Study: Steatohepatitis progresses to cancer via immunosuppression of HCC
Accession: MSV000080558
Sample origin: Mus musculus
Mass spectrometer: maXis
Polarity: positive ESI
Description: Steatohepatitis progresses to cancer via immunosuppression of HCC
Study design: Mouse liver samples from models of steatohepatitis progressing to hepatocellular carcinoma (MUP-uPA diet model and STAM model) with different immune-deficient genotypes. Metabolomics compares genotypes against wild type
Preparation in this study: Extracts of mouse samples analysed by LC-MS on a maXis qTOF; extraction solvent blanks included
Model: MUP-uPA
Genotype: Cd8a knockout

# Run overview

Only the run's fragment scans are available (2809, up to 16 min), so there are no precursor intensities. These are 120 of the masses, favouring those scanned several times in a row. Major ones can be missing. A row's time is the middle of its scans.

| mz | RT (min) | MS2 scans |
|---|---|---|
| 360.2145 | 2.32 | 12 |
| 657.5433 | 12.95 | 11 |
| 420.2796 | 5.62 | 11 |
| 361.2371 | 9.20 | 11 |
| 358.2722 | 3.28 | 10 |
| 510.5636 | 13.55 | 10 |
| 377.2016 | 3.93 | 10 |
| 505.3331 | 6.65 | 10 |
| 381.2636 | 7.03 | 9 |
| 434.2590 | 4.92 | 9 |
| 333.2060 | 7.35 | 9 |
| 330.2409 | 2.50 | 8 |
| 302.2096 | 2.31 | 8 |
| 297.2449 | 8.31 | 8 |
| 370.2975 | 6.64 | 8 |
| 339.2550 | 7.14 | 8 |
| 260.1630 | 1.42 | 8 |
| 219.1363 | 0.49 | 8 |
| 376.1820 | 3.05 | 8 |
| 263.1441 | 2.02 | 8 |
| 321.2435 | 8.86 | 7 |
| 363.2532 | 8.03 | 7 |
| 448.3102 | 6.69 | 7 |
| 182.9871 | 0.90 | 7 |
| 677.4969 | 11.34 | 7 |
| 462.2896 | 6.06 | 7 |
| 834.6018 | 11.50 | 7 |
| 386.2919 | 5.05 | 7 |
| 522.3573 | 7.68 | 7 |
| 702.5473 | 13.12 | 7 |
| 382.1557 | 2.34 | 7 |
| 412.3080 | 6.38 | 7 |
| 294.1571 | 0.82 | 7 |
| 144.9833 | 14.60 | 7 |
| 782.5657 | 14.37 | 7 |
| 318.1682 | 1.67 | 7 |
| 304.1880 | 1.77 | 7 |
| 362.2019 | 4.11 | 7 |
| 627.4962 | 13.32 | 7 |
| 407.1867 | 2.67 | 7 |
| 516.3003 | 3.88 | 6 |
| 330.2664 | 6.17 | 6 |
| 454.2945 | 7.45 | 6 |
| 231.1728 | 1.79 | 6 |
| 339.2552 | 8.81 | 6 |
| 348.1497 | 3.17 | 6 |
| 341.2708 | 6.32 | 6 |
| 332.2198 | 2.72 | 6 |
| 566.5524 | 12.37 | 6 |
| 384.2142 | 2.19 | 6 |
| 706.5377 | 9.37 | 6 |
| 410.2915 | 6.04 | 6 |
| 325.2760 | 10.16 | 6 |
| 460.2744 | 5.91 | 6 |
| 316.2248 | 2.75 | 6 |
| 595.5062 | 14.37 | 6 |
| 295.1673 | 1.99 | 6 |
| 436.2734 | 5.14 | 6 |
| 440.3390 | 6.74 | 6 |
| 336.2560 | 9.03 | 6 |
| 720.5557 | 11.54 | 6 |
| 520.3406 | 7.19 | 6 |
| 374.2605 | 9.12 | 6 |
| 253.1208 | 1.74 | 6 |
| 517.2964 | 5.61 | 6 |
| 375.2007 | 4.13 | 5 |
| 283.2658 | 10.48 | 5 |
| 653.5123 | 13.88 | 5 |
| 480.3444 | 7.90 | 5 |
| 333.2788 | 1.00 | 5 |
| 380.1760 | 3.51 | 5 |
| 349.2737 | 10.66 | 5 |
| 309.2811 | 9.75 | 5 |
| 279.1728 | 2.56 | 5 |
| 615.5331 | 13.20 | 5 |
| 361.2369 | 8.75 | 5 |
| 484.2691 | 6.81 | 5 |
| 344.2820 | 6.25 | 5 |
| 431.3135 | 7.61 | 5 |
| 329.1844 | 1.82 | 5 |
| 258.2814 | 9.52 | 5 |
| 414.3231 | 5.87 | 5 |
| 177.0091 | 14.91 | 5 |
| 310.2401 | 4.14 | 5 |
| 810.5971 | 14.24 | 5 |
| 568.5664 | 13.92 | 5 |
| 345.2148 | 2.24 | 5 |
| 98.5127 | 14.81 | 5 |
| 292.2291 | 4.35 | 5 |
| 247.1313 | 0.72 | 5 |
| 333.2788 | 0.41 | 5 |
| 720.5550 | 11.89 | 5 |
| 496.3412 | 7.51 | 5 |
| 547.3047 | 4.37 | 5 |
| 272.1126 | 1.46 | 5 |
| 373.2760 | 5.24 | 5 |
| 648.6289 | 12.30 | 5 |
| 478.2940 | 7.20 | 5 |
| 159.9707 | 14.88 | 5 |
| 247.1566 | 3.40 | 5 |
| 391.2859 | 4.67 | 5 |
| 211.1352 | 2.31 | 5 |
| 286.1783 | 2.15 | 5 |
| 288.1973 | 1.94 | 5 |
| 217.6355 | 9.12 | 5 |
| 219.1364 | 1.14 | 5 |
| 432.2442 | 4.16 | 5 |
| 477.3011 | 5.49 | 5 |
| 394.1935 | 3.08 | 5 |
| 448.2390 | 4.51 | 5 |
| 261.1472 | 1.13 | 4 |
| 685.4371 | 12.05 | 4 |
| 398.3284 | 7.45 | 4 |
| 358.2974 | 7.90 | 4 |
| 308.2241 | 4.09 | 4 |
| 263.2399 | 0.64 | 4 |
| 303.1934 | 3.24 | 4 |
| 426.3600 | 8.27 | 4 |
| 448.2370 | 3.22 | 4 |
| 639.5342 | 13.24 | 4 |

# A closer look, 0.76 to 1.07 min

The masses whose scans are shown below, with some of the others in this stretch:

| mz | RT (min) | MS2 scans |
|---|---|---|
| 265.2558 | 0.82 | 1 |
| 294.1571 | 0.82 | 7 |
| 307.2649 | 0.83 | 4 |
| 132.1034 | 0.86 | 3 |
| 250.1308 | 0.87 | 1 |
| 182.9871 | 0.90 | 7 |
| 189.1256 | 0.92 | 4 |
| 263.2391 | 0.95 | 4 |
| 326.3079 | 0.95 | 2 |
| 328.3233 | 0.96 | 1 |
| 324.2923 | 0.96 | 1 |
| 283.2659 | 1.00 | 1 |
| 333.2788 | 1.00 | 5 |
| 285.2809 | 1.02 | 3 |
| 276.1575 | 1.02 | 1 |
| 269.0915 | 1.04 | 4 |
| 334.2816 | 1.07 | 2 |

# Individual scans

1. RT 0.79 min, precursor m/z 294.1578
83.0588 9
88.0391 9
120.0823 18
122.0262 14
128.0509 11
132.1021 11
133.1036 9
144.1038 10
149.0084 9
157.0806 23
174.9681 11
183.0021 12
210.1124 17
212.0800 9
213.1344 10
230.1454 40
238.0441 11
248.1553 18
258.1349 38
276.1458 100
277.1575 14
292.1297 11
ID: C12H24NO7+; most likely C12H23NO7 as [M+H]+. No structure assigned. A better scan would help confirm this.
Peaks:
- 88.0391 C3H6NO2+
- 120.0823 C8H10N+
- 122.0262 C6H4NO2+
- 128.0509 C9H6N+
- 132.1021 C6H14NO2+
- 133.1036 C10H13+
- 144.1038 C7H14NO2+
- 149.0084 C4H5O6+
- 210.1124 C11H16NO3+
- 212.0800 C6H14NO7+ loss of C6H10
- 258.1349 C12H20NO5+ loss of 2 H2O
- 276.1458 C12H22NO6+ loss of H2O

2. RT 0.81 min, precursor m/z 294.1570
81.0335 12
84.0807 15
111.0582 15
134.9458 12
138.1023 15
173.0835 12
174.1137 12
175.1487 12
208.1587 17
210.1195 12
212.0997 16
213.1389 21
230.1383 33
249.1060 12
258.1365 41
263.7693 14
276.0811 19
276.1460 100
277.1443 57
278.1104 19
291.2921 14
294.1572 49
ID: Tentative composition C12H24NO7+. A better scan would help confirm this. Some main peaks are unassigned, so the spectrum may be mixed.

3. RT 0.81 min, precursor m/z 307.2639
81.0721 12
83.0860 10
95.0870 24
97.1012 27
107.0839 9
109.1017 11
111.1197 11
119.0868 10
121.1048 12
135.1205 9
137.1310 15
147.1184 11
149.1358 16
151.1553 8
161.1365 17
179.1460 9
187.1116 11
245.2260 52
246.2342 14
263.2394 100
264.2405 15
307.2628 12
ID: A weak lead: FA 20:3, C20H34O2, [M+H]+.
Peaks:
- 81.0721 C6H9+
- 83.0860 C6H11+
- 95.0870 C7H11+
- 97.1012 C7H13+
- 109.1017 C8H13+
- 119.0868 C9H11+
- 147.1184 C11H15+
- 179.1460 C12H19O+
- 245.2260 C18H29+ loss of C2H6O2
- 263.2394 C18H31O+ loss of C2H4O
- 307.2628 C20H35O2+ precursor

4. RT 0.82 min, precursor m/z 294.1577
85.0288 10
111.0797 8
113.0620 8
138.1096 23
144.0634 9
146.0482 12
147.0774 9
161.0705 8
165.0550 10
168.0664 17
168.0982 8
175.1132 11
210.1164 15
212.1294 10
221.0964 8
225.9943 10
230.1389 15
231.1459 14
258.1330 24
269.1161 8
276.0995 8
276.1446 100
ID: C12H24NO7+; most likely C12H23NO7 as [M+H]+. No structure assigned. A better scan would help confirm this.
Peaks:
- 85.0288 C4H5O2+
- 111.0797 C7H11O+
- 113.0620 C6H9O2+
- 165.0550 C9H9O3+
- 212.1294 C11H18NO3+
- 230.1389 C11H20NO4+ loss of CH2O2 + H2O
- 258.1330 C12H20NO5+ loss of 2 H2O
- 276.1446 C12H22NO6+ loss of H2O

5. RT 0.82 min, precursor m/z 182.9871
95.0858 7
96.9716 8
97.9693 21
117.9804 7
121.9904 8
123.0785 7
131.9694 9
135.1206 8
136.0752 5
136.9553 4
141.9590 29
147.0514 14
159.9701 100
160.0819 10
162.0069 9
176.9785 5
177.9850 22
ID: Reads as inorganic or metal-containing ion.

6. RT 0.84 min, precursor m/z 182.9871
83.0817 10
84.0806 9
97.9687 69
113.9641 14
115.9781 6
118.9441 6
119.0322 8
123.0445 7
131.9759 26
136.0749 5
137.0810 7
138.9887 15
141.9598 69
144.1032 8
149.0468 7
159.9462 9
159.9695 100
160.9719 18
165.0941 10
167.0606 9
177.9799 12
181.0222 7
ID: Reads as inorganic or metal-containing ion.

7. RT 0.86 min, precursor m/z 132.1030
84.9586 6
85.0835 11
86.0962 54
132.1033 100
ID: C6H14NO2+; most likely C6H13NO2 as [M+H]+. No structure assigned.
Peaks:
- 86.0962 C5H12N+ loss of CH2O2
- 132.1033 C6H14NO2+ precursor

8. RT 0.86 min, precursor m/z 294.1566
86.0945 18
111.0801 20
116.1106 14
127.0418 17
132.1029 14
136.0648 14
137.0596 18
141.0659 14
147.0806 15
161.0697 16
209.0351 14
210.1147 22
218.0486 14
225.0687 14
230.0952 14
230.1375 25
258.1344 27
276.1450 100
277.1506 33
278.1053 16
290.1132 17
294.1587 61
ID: C12H24NO7+; most likely C12H23NO7 as [M+H]+. No structure assigned. A better scan would help confirm this.
Peaks:
- 111.0801 C7H11O+
- 132.1029 C6H14NO2+
- 137.0596 C8H9O2+
- 147.0806 C10H11O+
- 210.1147 C11H16NO3+
- 230.1375 C11H20NO4+ loss of CH2O2 + H2O
- 258.1344 C12H20NO5+ loss of 2 H2O
- 276.1450 C12H22NO6+ loss of H2O
- 294.1587 C12H24NO7+ precursor

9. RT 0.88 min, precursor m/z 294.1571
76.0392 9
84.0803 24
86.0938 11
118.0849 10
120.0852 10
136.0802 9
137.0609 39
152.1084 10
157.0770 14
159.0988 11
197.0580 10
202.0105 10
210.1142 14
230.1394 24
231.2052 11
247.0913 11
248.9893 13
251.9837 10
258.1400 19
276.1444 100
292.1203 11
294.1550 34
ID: C12H24NO7+; most likely C12H23NO7 as [M+H]+. No structure assigned. A better scan would help confirm this.
Peaks:
- 76.0392 C2H6NO2+
- 84.0803 C5H10N+
- 137.0609 C8H9O2+
- 152.1084 C9H14NO+
- 210.1142 C11H16NO3+
- 230.1394 C11H20NO4+ loss of CH2O2 + H2O
- 276.1444 C12H22NO6+ loss of H2O
- 294.1550 C12H24NO7+ precursor

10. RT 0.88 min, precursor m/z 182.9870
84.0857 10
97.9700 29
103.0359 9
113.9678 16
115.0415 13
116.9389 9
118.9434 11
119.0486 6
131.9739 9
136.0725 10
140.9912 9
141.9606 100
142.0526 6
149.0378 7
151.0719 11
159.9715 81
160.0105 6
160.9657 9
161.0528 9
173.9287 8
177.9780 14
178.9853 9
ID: Reads as inorganic or metal-containing ion.

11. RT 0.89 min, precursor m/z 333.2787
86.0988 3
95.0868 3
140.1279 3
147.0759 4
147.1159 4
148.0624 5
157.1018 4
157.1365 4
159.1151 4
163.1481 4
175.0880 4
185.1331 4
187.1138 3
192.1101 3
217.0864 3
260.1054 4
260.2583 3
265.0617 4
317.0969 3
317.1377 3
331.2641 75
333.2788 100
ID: Composition C20H38NaO2+; not identified further. This ion alone may not settle the call.

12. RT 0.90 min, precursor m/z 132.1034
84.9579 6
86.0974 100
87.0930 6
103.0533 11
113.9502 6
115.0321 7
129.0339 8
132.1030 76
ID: Tentatively Leucine, CC(C)CC(N)C(=O)O or a related isomer (C6H13NO2, [M+H]+). Likely class: Carboxylic acids and derivatives.
Chance of each structure for C6H13NO2 [M+H]+:
- Leucine, CC(C)CC(N)C(=O)O (29%)
- Isoleucine, CCC(C)C(N)C(=O)O (5%)
- not listed (66%)
Peaks:
- 86.0974 C5H12N+ loss of CH2O2
- 132.1030 C6H14NO2+ precursor

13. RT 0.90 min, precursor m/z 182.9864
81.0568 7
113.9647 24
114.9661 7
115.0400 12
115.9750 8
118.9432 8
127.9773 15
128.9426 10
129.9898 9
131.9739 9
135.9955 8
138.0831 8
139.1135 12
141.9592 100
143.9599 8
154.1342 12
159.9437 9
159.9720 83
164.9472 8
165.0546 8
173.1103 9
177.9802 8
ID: Reads as inorganic or metal-containing ion. A better scan would help confirm this.

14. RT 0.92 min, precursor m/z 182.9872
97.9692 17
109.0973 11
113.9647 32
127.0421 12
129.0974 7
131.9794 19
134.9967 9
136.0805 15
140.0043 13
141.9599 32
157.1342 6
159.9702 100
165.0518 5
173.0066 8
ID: Reads as inorganic or metal-containing ion.

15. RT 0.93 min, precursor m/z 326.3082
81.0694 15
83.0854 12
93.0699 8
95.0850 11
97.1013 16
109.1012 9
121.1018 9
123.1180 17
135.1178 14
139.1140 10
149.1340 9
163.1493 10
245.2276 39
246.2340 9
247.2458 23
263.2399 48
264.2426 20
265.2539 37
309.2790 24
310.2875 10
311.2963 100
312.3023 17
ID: Composition C20H40NO2+; not identified further.
Peaks:
- 81.0694 C6H9+
- 83.0854 C6H11+
- 93.0699 C7H9+
- 95.0850 C7H11+
- 97.1013 C7H13+
- 109.1012 C8H13+
- 121.1018 C9H13+
- 123.1180 C9H15+
- 135.1178 C10H15+
- 139.1140 C9H15O+
- 149.1340 C11H17+
- 163.1493 C12H19+
- 245.2276 C18H29+
- 247.2458 C18H31+
- 263.2399 C18H31O+
- 265.2539 C18H33O+ loss of C2H7NO
- 309.2790 C20H37O2+ loss of NH3

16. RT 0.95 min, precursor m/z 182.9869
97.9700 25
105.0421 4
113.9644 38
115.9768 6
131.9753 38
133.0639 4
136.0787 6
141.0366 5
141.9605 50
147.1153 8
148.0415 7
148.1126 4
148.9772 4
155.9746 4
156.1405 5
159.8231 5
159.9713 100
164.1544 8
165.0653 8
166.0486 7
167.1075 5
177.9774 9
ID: Reads as inorganic or metal-containing ion.

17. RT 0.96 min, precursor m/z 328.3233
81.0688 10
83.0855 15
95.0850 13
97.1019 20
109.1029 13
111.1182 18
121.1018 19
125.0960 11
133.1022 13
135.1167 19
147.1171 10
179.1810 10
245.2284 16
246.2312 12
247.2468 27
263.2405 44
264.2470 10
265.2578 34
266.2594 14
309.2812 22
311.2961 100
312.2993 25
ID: C20H42NO2+; most likely C20H38O2 as [M+NH4]+. No structure assigned.
Peaks:
- 81.0688 C6H9+
- 83.0855 C6H11+
- 95.0850 C7H11+
- 97.1019 C7H13+
- 109.1029 C8H13+
- 111.1182 C8H15+
- 121.1018 C9H13+
- 125.0960 C8H13O+
- 133.1022 C10H13+
- 135.1167 C10H15+
- 147.1171 C11H15+
- 179.1810 C13H23+
- 311.2961 C20H39O2+ loss of NH3

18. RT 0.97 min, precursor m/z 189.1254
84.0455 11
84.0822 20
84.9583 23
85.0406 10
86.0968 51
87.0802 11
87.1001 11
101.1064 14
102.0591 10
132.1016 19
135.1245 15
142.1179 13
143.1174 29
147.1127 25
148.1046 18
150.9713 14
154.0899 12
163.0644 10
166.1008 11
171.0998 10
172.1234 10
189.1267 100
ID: C8H17N2O3+; most likely C8H16N2O3 as [M+H]+. No structure assigned.

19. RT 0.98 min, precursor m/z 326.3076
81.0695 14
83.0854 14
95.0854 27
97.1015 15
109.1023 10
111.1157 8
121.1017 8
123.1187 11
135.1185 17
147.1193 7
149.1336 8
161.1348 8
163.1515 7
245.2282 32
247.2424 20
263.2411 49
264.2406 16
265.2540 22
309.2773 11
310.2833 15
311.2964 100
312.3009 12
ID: Composition C20H40NO2+; not identified further.
Peaks:
- 81.0695 C6H9+
- 83.0854 C6H11+
- 95.0854 C7H11+
- 97.1015 C7H13+
- 109.1023 C8H13+
- 111.1157 C8H15+
- 121.1017 C9H13+
- 123.1187 C9H15+
- 135.1185 C10H15+
- 147.1193 C11H15+
- 149.1336 C11H17+
- 161.1348 C12H17+
- 245.2282 C18H29+
- 247.2424 C18H31+
- 263.2411 C18H31O+
- 265.2540 C18H33O+ loss of C2H7NO
- 309.2773 C20H37O2+ loss of NH3

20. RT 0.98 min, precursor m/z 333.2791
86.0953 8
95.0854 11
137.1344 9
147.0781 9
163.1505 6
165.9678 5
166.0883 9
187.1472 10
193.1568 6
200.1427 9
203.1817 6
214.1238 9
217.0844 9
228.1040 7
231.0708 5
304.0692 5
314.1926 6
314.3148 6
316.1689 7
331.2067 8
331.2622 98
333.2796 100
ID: Appears at about the same time as scan 17, and together they fit one molecule, C20H38O2, as [M+NH4]+ there and [M+Na]+ here. That would make the ion C20H38NaO2+.

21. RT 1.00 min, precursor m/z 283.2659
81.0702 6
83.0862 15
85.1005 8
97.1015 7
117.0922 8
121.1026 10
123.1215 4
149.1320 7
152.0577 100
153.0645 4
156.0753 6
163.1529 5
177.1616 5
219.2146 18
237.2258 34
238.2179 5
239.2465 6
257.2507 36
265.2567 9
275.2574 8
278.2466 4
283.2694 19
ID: Composition C18H35O2+; not identified further. A better scan would help confirm this. Some main peaks are unassigned, so the spectrum may be mixed.

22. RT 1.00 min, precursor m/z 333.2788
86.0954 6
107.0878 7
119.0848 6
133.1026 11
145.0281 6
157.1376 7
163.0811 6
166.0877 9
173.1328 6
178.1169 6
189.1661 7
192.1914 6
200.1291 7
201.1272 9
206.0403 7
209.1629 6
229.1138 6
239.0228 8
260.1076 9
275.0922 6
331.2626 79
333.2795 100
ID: Comes out with scan 17, and the two masses fit one molecule, C20H38O2, as [M+NH4]+ there and [M+Na]+ here. So this ion is probably C20H38NaO2+.

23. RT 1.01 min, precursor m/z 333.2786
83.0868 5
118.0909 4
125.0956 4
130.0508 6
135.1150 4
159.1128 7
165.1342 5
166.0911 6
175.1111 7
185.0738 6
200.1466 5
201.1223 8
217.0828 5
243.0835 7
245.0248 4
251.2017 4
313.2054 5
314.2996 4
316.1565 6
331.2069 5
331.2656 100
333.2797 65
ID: Appears at about the same time as scan 17, and together they fit one molecule, C20H38O2, as [M+NH4]+ there and [M+Na]+ here. From this scan alone: Tentative composition C22H37O2+. A better scan would help confirm this.

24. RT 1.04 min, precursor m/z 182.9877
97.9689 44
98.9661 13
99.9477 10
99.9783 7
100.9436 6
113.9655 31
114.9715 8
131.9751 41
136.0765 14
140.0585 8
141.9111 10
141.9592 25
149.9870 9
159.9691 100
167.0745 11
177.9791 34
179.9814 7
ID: Reads as inorganic or metal-containing ion.

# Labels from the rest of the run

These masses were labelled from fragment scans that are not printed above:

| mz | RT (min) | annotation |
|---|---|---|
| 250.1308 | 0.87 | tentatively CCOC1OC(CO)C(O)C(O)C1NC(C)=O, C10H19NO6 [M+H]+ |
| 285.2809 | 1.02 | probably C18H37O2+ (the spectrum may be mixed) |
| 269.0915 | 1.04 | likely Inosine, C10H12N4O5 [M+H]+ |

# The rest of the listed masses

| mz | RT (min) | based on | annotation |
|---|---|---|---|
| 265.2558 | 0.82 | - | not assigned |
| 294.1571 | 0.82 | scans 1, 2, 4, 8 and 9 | probably C12H23NO7 [M+H]+ |
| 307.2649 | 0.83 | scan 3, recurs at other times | tentatively FA 20:3, C20H34O2 [M+H]+ (perhaps background, or a peak's tail) |
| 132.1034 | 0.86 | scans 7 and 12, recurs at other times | tentatively Leucine or an isomer, C6H13NO2 [M+H]+ (perhaps background, or a peak's tail) |
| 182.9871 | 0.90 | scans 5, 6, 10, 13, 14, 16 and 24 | probably an inorganic or metal-containing ion |
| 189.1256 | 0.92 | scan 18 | probably C8H16N2O3 [M+H]+ |
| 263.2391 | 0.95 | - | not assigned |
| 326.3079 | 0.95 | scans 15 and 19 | C20H40NO2+ |
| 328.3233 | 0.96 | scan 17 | probably C20H38O2 [M+NH4]+ |
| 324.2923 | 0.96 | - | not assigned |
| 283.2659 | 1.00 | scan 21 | probably C18H35O2+ (the spectrum may be mixed) |
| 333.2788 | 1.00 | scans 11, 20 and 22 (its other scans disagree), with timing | probably [M+Na]+ of the molecule that gives 328.3233 (C20H38O2) |
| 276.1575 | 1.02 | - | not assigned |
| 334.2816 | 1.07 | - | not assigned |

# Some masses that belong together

- At 0.96 min, 2 masses probably come from one molecule, C20H38O2: 328.3233 [M+NH4]+ and 333.2788 [M+Na]+.